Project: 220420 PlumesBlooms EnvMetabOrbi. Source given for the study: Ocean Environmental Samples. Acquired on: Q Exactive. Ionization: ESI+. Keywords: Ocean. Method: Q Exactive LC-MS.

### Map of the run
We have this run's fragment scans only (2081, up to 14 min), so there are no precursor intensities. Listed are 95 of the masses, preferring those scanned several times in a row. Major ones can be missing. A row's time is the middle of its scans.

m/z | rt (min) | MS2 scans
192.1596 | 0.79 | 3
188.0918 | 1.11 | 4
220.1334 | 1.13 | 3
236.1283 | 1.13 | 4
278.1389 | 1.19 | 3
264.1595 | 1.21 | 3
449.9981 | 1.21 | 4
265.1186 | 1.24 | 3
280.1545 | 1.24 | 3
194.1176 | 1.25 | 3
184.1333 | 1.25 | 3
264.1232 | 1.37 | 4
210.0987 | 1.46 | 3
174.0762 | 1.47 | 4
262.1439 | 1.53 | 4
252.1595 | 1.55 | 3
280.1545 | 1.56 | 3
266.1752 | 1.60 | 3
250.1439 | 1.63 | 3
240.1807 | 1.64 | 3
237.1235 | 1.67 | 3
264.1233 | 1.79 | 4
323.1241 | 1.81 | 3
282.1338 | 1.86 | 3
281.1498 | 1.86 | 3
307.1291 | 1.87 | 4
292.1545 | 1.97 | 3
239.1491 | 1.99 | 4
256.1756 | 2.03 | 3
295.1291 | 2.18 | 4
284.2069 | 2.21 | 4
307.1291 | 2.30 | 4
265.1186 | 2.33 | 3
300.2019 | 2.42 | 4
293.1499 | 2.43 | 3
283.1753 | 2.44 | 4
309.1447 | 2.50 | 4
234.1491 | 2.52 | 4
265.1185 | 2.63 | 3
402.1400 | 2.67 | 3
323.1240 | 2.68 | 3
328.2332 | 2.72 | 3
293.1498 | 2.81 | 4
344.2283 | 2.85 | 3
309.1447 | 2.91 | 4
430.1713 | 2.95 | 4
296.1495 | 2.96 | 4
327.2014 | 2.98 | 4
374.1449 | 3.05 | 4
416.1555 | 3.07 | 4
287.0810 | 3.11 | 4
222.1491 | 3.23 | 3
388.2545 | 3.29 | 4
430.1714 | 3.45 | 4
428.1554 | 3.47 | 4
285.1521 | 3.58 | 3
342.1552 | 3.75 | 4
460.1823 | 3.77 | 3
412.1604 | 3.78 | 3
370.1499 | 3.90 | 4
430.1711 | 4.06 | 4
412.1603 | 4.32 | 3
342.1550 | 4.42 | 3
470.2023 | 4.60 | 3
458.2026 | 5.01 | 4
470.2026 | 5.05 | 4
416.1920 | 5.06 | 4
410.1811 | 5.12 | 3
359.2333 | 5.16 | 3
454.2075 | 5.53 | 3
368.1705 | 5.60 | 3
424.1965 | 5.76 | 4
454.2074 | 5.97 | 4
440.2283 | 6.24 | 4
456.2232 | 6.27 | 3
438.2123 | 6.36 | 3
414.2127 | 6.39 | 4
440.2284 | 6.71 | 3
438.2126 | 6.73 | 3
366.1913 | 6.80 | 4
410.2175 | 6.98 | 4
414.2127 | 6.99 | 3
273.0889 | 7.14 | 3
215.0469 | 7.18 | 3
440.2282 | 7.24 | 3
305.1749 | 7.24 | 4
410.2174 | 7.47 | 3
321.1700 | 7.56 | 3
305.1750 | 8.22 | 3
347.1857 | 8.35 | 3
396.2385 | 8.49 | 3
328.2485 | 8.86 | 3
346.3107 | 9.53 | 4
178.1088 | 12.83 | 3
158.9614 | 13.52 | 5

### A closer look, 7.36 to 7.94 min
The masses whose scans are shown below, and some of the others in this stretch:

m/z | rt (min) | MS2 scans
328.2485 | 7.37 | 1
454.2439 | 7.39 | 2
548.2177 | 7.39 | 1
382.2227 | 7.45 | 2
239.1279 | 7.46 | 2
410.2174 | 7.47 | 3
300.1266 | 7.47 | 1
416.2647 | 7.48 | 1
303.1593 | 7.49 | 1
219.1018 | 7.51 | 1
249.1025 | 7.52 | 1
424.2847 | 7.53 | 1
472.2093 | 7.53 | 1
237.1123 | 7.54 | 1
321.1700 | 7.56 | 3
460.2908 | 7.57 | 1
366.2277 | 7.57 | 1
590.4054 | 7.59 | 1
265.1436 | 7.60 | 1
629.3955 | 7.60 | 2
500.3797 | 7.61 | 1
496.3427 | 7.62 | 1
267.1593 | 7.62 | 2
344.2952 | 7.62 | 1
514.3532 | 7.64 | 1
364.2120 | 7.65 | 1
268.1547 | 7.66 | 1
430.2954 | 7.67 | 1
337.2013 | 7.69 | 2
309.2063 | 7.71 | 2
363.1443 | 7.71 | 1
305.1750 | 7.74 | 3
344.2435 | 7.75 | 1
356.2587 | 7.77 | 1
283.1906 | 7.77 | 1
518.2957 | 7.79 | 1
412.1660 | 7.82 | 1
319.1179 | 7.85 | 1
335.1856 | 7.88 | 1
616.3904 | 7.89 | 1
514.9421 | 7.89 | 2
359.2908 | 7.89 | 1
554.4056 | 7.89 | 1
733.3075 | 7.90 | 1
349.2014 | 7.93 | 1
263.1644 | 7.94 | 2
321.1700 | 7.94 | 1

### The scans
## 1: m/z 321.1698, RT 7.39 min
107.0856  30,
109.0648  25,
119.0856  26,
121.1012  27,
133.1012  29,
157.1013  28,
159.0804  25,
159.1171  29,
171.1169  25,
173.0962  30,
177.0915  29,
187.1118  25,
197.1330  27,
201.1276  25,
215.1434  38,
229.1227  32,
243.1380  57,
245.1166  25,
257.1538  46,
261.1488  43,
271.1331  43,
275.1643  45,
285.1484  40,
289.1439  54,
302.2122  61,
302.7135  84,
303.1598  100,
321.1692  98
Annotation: Ion C18H25O5+, likely [M+H]+ of C18H24O5; structure open.
Peak assignments: m/z 107.0856 C8H11+; m/z 109.0648 C7H9O+; m/z 119.0856 C9H11+; m/z 121.1012 C9H13+; m/z 133.1012 C10H13+; m/z 157.1013 C12H13+; m/z 159.0804 C11H11O+; m/z 159.1171 C12H15+; m/z 171.1169 C13H15+; m/z 173.0962 C12H13O+; m/z 177.0915 C11H13O2+; m/z 187.1118 C13H15O+; m/z 197.1330 C15H17+; m/z 201.1276 C14H17O+; m/z 215.1434 C15H19O+; m/z 229.1227 C15H17O2+; m/z 243.1380 C16H19O2+; m/z 245.1166 C15H17O3+; m/z 257.1538 C17H21O2+; m/z 261.1488 C16H21O3+; m/z 271.1331 C17H19O3+; m/z 275.1643 C17H23O3+; m/z 285.1484 C18H21O3+; m/z 289.1439 C17H21O4+; m/z 303.1598 C18H23O4+; m/z 321.1692 precursor

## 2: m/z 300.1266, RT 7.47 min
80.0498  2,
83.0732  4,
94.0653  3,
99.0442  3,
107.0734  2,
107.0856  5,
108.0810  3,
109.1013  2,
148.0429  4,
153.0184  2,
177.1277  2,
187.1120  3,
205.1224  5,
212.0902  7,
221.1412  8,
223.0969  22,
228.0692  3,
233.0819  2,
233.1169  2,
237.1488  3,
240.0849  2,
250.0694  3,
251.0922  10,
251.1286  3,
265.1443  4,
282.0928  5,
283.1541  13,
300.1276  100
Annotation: Probably not a sample metabolite as such: calcium adduct ion, CaC16H22NO2+.

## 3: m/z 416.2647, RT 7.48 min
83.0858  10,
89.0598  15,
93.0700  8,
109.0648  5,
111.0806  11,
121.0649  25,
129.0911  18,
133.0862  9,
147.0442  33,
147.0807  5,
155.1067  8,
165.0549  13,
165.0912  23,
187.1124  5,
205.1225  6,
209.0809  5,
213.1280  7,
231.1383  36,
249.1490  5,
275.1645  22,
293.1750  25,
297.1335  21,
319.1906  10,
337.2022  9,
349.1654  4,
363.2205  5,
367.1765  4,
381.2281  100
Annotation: Ion C21H38NO7+, likely [M+NH4]+ of C21H34O7; structure open. Class: Organooxygen compounds.
Peak assignments: m/z 83.0858 C6H11+; m/z 89.0598 C4H9O2+; m/z 93.0700 C7H9+; m/z 109.0648 C7H9O+; m/z 111.0806 C7H11O+; m/z 121.0649 C8H9O+; m/z 129.0911 C7H13O2+; m/z 133.0862 C6H13O3+; m/z 147.0442 C9H7O2+; m/z 147.0807 C10H11O+; m/z 155.1067 C9H15O2+; m/z 165.0549 C9H9O3+; m/z 165.0912 C10H13O2+; m/z 187.1124 C13H15O+; m/z 205.1225 C13H17O2+; m/z 209.0809 C11H13O4+; m/z 213.1280 C15H17O+; m/z 319.1906 C19H27O4+; m/z 337.2022 C19H29O5+; m/z 381.2281 C21H33O6+

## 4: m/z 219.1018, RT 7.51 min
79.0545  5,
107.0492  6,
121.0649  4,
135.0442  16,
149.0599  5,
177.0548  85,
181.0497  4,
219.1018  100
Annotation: Composition C13H15O3+; not identified further.
Peak assignments: m/z 79.0545 C6H7+; m/z 107.0492 C7H7O+; m/z 121.0649 C8H9O+; m/z 135.0442 C8H7O2+; m/z 149.0599 C9H9O2+; m/z 177.0548 C10H9O3+; m/z 219.1018 precursor

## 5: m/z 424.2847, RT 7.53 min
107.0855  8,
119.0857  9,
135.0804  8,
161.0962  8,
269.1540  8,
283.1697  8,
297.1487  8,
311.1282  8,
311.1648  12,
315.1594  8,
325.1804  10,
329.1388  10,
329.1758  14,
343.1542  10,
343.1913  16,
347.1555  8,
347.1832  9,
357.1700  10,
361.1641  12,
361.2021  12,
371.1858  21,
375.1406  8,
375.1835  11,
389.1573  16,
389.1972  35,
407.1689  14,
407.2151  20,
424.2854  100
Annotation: Small ions: 135.0804 C9H11O+, 119.0857 C9H11+, 107.0855 C8H11+.

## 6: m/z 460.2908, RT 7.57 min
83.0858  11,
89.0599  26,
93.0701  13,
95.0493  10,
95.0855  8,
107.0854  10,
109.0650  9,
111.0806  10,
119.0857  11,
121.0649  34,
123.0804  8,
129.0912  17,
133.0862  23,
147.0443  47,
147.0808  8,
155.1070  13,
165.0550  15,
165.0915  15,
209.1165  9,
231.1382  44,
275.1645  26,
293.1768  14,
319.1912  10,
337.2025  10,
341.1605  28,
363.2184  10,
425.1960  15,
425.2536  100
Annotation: Ion C23H42NO8+, likely [M+NH4]+ of C23H38O8; structure open. Class: Organooxygen compounds.
Peak assignments: m/z 83.0858 C6H11+; m/z 89.0599 C4H9O2+; m/z 93.0701 C7H9+; m/z 95.0493 C6H7O+; m/z 95.0855 C7H11+; m/z 107.0854 C8H11+; m/z 109.0650 C7H9O+; m/z 111.0806 C7H11O+; m/z 119.0857 C9H11+; m/z 121.0649 C8H9O+; m/z 123.0804 C8H11O+; m/z 129.0912 C7H13O2+; m/z 133.0862 C6H13O3+; m/z 147.0443 C9H7O2+; m/z 147.0808 C10H11O+; m/z 155.1070 C9H15O2+; m/z 165.0550 C9H9O3+; m/z 165.0915 C10H13O2+; m/z 209.1165 C12H17O3+; m/z 231.1382 C15H19O2+; m/z 425.2536 C23H37O7+

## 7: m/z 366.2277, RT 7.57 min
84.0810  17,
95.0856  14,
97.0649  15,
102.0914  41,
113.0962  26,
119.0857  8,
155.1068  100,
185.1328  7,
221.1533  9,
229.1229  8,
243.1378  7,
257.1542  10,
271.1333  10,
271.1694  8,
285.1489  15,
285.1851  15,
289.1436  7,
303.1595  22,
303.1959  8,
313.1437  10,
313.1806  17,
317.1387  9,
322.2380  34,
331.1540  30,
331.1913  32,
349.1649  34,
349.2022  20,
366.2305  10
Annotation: Composition C20H32NO5+; not identified further.
Peak assignments: m/z 95.0856 C7H11+; m/z 97.0649 C6H9O+; m/z 113.0962 C7H13O+; m/z 119.0857 C9H11+; m/z 155.1068 C9H15O2+; m/z 185.1328 C14H17+; m/z 221.1533 C14H21O2+; m/z 257.1542 C17H21O2+; m/z 271.1333 C17H19O3+; m/z 271.1694 C18H23O2+; m/z 285.1489 C18H21O3+; m/z 285.1851 C19H25O2+; m/z 289.1436 C17H21O4+; m/z 303.1595 C18H23O4+; m/z 303.1959 C19H27O3+; m/z 313.1806 C20H25O3+; m/z 322.2380 C19H32NO3+; m/z 331.1913 C20H27O4+; m/z 349.2022 C20H29O5+; m/z 366.2305 precursor

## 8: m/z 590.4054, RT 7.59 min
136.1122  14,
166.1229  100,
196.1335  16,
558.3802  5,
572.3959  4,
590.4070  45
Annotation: Composition C34H56NO7+; not identified further.
Peak assignments: m/z 136.1122 C9H14N+; m/z 166.1229 C10H16NO+; m/z 196.1335 C11H18NO2+; m/z 558.3802 C33H52NO6+; m/z 572.3959 C34H54NO6+; m/z 590.4070 precursor

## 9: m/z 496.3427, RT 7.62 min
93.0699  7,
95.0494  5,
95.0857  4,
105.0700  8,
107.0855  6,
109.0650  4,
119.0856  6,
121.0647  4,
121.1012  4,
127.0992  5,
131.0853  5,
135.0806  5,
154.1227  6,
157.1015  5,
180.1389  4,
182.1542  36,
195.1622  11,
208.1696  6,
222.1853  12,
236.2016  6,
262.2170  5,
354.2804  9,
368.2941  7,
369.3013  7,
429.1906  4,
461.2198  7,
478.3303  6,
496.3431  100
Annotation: Best ion formula, uncertain: C31H46NO4+.
Peak assignments: m/z 93.0699 C7H9+; m/z 95.0494 C6H7O+; m/z 95.0857 C7H11+; m/z 105.0700 C8H9+; m/z 107.0855 C8H11+; m/z 109.0650 C7H9O+; m/z 119.0856 C9H11+; m/z 121.0647 C8H9O+; m/z 121.1012 C9H13+; m/z 131.0853 C10H11+; m/z 135.0806 C9H11O+; m/z 154.1227 C9H16NO+; m/z 157.1015 C12H13+; m/z 180.1389 C11H18NO+; m/z 182.1542 C11H20NO+; m/z 208.1696 C13H22NO+; m/z 222.1853 C14H24NO+; m/z 236.2016 C15H26NO+; m/z 262.2170 C17H28NO+; m/z 354.2804 C24H36NO+; m/z 369.3013 C22H41O4+; m/z 496.3431 precursor

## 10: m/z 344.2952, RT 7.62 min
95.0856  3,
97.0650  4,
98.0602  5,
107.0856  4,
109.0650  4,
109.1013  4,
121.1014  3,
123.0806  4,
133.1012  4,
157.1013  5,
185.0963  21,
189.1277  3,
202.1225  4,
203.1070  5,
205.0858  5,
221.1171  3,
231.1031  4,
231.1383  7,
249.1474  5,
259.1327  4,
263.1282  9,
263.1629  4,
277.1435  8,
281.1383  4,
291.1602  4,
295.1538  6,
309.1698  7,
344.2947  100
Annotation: Small ions: 157.1013 C12H13+, 133.1012 C10H13+, 123.0806 C8H11O+, 121.1014 C9H13+, 109.1013 C8H13+, 109.0650 C7H9O+, 107.0856 C8H11+, 98.0602 C5H8NO+, 97.0650 C6H9O+, 95.0856 C7H11+.

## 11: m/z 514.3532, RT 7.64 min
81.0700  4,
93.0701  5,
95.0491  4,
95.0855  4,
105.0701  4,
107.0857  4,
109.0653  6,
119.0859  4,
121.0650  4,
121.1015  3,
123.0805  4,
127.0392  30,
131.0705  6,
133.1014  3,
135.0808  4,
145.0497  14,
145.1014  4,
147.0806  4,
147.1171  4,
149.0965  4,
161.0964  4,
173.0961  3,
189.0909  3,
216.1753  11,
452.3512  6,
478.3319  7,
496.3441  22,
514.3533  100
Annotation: Composition C31H48NO5+; not identified further.
Peak assignments: m/z 81.0700 C6H9+; m/z 93.0701 C7H9+; m/z 95.0491 C6H7O+; m/z 95.0855 C7H11+; m/z 105.0701 C8H9+; m/z 107.0857 C8H11+; m/z 109.0653 C7H9O+; m/z 119.0859 C9H11+; m/z 121.0650 C8H9O+; m/z 121.1015 C9H13+; m/z 123.0805 C8H11O+; m/z 127.0392 C6H7O3+; m/z 131.0705 C6H11O3+; m/z 133.1014 C10H13+; m/z 135.0808 C9H11O+; m/z 145.0497 C6H9O4+; m/z 145.1014 C11H13+; m/z 147.0806 C10H11O+; m/z 147.1171 C11H15+; m/z 149.0965 C10H13O+; m/z 161.0964 C11H13O+; m/z 173.0961 C12H13O+; m/z 189.0909 C12H13O2+; m/z 216.1753 C15H22N+; m/z 478.3319 C31H44NO3+; m/z 496.3441 C31H46NO4+; m/z 514.3533 precursor

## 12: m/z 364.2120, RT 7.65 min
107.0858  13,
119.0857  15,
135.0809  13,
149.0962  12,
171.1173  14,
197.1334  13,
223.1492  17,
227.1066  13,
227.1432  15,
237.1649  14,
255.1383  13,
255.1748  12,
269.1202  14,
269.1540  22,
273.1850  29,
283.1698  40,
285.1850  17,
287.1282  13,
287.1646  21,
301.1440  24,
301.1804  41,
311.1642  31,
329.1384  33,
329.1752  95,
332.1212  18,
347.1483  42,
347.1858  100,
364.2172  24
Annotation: Ion C20H30NO5+, likely [M+NH4]+ of C20H26O5; structure open.
Peak assignments: m/z 107.0858 C8H11+; m/z 119.0857 C9H11+; m/z 135.0809 C9H11O+; m/z 149.0962 C10H13O+; m/z 171.1173 C13H15+; m/z 197.1334 C15H17+; m/z 223.1492 C17H19+; m/z 227.1432 C16H19O+; m/z 237.1649 C18H21+; m/z 255.1383 C17H19O2+; m/z 255.1748 C18H23O+; m/z 269.1540 C18H21O2+; m/z 273.1850 C18H25O2+; m/z 283.1698 C19H23O2+; m/z 285.1850 C19H25O2+; m/z 287.1282 C17H19O4+; m/z 287.1646 C18H23O3+; m/z 301.1440 C18H21O4+; m/z 301.1804 C19H25O3+; m/z 311.1642 C20H23O3+; m/z 329.1752 C20H25O4+; m/z 347.1858 C20H27O5+

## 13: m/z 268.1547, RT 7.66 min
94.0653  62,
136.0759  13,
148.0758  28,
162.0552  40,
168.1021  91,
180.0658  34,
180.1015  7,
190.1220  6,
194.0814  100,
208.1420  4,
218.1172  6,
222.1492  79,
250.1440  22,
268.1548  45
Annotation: Ion C14H22NO4+, likely [M+H]+ of C14H21NO4; structure open.
Peak assignments: m/z 94.0653 C6H8N+; m/z 136.0759 C8H10NO+; m/z 148.0758 C9H10NO+; m/z 168.1021 C9H14NO2+; m/z 180.0658 C9H10NO3+; m/z 180.1015 C10H14NO2+; m/z 190.1220 C12H16NO+; m/z 194.0814 C10H12NO3+; m/z 218.1172 C13H16NO2+; m/z 222.1492 C13H20NO2+; m/z 250.1440 C14H20NO3+; m/z 268.1548 precursor

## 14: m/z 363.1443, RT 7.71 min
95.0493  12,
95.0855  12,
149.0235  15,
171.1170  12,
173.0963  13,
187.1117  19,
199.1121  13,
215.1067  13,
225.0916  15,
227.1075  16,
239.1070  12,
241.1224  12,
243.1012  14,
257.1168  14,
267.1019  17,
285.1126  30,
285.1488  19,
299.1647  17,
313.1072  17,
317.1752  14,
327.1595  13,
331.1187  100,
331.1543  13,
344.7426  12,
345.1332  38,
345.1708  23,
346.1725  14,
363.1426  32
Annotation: Composition C19H23O7+; not identified further.
Peak assignments: m/z 95.0493 C6H7O+; m/z 95.0855 C7H11+; m/z 149.0235 C8H5O3+; m/z 171.1170 C13H15+; m/z 173.0963 C12H13O+; m/z 187.1117 C13H15O+; m/z 199.1121 C14H15O+; m/z 215.1067 C14H15O2+; m/z 225.0916 C15H13O2+; m/z 227.1075 C15H15O2+; m/z 239.1070 C16H15O2+; m/z 241.1224 C16H17O2+; m/z 243.1012 C15H15O3+; m/z 257.1168 C16H17O3+; m/z 267.1019 C17H15O3+; m/z 285.1126 C17H17O4+; m/z 285.1488 C18H21O3+; m/z 313.1072 C18H17O5+; m/z 331.1187 C18H19O6+; m/z 345.1332 C19H21O6+; m/z 363.1426 precursor

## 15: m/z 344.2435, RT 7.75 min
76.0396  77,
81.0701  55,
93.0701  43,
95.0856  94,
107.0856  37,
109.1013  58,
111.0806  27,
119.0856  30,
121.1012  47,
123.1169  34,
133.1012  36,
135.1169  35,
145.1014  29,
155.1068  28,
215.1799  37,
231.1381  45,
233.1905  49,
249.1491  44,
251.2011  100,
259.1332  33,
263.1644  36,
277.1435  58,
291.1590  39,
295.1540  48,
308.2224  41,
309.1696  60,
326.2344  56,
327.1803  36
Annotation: Ion C18H34NO5+, likely [M+H]+ of C18H33NO5; structure open. Class: Carboxylic acids and derivatives.
Possible structures for C18H33NO5 [M+H]+ (probability): 19% O=C(O)CNC(=O)CCCCCCCCC(=O)CCCCCCO (in silico); 4% 16-(carboxymethylamino)-16-oxohexadecanoic acid, O=C(O)CCCCCCCCCCCCCCC(=O)NCC(=O)O (in silico); 77% other
Peak assignments: m/z 76.0396 C2H6NO2+; m/z 81.0701 C6H9+; m/z 93.0701 C7H9+; m/z 95.0856 C7H11+; m/z 107.0856 C8H11+; m/z 109.1013 C8H13+; m/z 111.0806 C7H11O+; m/z 119.0856 C9H11+; m/z 121.1012 C9H13+; m/z 123.1169 C9H15+; m/z 133.1012 C10H13+; m/z 135.1169 C10H15+; m/z 145.1014 C11H13+; m/z 155.1068 C9H15O2+; m/z 215.1799 C16H23+; m/z 231.1381 C15H19O2+; m/z 233.1905 C16H25O+; m/z 249.1491 C15H21O3+; m/z 251.2011 C16H27O2+; m/z 263.1644 C16H23O3+; m/z 308.2224 C18H30NO3+

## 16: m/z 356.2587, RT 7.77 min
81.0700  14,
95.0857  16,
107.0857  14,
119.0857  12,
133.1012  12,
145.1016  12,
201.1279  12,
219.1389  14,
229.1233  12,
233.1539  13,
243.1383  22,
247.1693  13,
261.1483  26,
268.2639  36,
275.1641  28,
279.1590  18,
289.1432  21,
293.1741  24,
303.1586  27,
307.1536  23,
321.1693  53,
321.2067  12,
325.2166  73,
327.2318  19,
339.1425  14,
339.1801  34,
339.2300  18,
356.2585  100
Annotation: Precursor loses CH5N to 325.2166. Small ions: 145.1016 C11H13+, 133.1012 C10H13+, 119.0857 C9H11+, 107.0857 C8H11+, 95.0857 C7H11+, 81.0700 C6H9+.

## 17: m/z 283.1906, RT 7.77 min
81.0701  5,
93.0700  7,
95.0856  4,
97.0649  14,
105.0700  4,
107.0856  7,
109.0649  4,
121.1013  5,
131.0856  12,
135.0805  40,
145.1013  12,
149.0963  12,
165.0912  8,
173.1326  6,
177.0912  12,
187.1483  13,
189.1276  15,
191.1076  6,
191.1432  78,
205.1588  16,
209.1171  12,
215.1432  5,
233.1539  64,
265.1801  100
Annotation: Ion C16H27O4+, likely [M+H]+ of C16H26O4; structure open.
Peak assignments: m/z 81.0701 C6H9+; m/z 93.0700 C7H9+; m/z 95.0856 C7H11+; m/z 97.0649 C6H9O+; m/z 105.0700 C8H9+; m/z 107.0856 C8H11+; m/z 109.0649 C7H9O+; m/z 121.1013 C9H13+; m/z 131.0856 C10H11+; m/z 135.0805 C9H11O+; m/z 145.1013 C11H13+; m/z 149.0963 C10H13O+; m/z 165.0912 C10H13O2+; m/z 173.1326 C13H17+; m/z 187.1483 C14H19+; m/z 189.1276 C13H17O+; m/z 191.1432 C13H19O+; m/z 205.1588 C14H21O+; m/z 209.1171 C12H17O3+; m/z 215.1432 C15H19O+; m/z 233.1539 C15H21O2+; m/z 265.1801 C16H25O3+

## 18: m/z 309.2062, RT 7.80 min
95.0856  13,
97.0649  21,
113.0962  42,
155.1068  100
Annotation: Composition C18H29O4+; not identified further. Class: Organooxygen compounds.
Peak assignments: m/z 95.0856 C7H11+; m/z 97.0649 C6H9O+; m/z 113.0962 C7H13O+; m/z 155.1068 C9H15O2+

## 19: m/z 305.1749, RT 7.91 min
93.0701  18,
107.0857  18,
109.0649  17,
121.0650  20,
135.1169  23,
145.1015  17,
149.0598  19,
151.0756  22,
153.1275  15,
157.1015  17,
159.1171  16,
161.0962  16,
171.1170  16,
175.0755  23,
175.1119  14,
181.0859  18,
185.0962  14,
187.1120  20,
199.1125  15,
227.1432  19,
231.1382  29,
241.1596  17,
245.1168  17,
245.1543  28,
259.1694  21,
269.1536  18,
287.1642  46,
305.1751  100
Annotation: Composition C18H25O4+; not identified further.
Peak assignments: m/z 93.0701 C7H9+; m/z 107.0857 C8H11+; m/z 109.0649 C7H9O+; m/z 121.0650 C8H9O+; m/z 135.1169 C10H15+; m/z 145.1015 C11H13+; m/z 149.0598 C9H9O2+; m/z 151.0756 C9H11O2+; m/z 153.1275 C10H17O+; m/z 157.1015 C12H13+; m/z 159.1171 C12H15+; m/z 161.0962 C11H13O+; m/z 171.1170 C13H15+; m/z 175.0755 C11H11O2+; m/z 175.1119 C12H15O+; m/z 181.0859 C10H13O3+; m/z 185.0962 C13H13O+; m/z 187.1120 C13H15O+; m/z 199.1125 C14H15O+; m/z 227.1432 C16H19O+; m/z 231.1382 C15H19O2+; m/z 241.1596 C17H21O+; m/z 245.1168 C15H17O3+; m/z 245.1543 C16H21O2+; m/z 259.1694 C17H23O2+; m/z 269.1536 C18H21O2+; m/z 287.1642 C18H23O3+; m/z 305.1751 precursor

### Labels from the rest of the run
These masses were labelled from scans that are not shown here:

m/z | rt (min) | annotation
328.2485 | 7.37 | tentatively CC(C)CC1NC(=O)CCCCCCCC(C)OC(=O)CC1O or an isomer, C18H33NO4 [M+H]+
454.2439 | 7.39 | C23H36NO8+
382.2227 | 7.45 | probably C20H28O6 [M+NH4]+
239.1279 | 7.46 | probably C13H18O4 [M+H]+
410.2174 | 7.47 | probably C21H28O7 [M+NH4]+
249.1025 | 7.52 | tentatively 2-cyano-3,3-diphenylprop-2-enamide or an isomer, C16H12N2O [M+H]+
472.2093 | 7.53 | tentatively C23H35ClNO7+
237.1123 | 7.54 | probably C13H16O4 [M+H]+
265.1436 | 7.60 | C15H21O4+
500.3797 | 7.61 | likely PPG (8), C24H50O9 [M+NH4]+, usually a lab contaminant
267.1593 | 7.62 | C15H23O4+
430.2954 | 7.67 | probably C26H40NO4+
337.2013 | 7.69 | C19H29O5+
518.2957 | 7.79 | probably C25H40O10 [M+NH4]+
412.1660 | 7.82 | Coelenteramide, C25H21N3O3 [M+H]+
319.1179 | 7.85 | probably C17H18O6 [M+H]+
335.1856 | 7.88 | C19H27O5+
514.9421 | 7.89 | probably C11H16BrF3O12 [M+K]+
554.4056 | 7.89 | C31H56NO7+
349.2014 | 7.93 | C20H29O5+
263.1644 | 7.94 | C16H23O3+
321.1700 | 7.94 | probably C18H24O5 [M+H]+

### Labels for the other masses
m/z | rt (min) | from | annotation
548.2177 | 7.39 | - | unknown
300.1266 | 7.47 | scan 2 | probably a calcium adduct ion
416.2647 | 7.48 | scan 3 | probably C21H34O7 [M+NH4]+
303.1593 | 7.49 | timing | probably [M+H-H2O]+ of the molecule that gives 321.1700 (C18H24O5)
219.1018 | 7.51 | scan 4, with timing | probably [M+H-H2O]+ of the molecule that gives 237.1123 (C13H16O4)
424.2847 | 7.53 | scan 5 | unknown
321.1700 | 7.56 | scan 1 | probably C18H24O5 [M+H]+
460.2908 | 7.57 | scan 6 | probably C23H38O8 [M+NH4]+
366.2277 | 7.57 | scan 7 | C20H32NO5+
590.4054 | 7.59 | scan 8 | C34H56NO7+
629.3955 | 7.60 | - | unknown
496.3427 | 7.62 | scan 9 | tentatively C31H46NO4+
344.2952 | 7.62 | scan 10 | unknown
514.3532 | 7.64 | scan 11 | C31H48NO5+
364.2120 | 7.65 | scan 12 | probably C20H26O5 [M+NH4]+
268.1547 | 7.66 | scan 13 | probably C14H21NO4 [M+H]+
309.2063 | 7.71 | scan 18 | C18H29O4+
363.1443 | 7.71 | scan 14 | C19H23O7+
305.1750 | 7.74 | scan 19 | C18H25O4+
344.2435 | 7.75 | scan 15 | probably C18H33NO5 [M+H]+
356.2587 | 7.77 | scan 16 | unknown
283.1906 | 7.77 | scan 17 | probably C16H26O4 [M+H]+
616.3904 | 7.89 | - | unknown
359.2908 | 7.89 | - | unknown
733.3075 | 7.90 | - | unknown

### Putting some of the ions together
- At 7.54 min, 2 masses probably come from one molecule, C13H16O4: 237.1123 [M+H]+ and 219.1018 [M+H-H2O]+.
- At 7.56 min, 2 masses probably come from one molecule, C18H24O5: 321.1700 [M+H]+ and 303.1593 [M+H-H2O]+.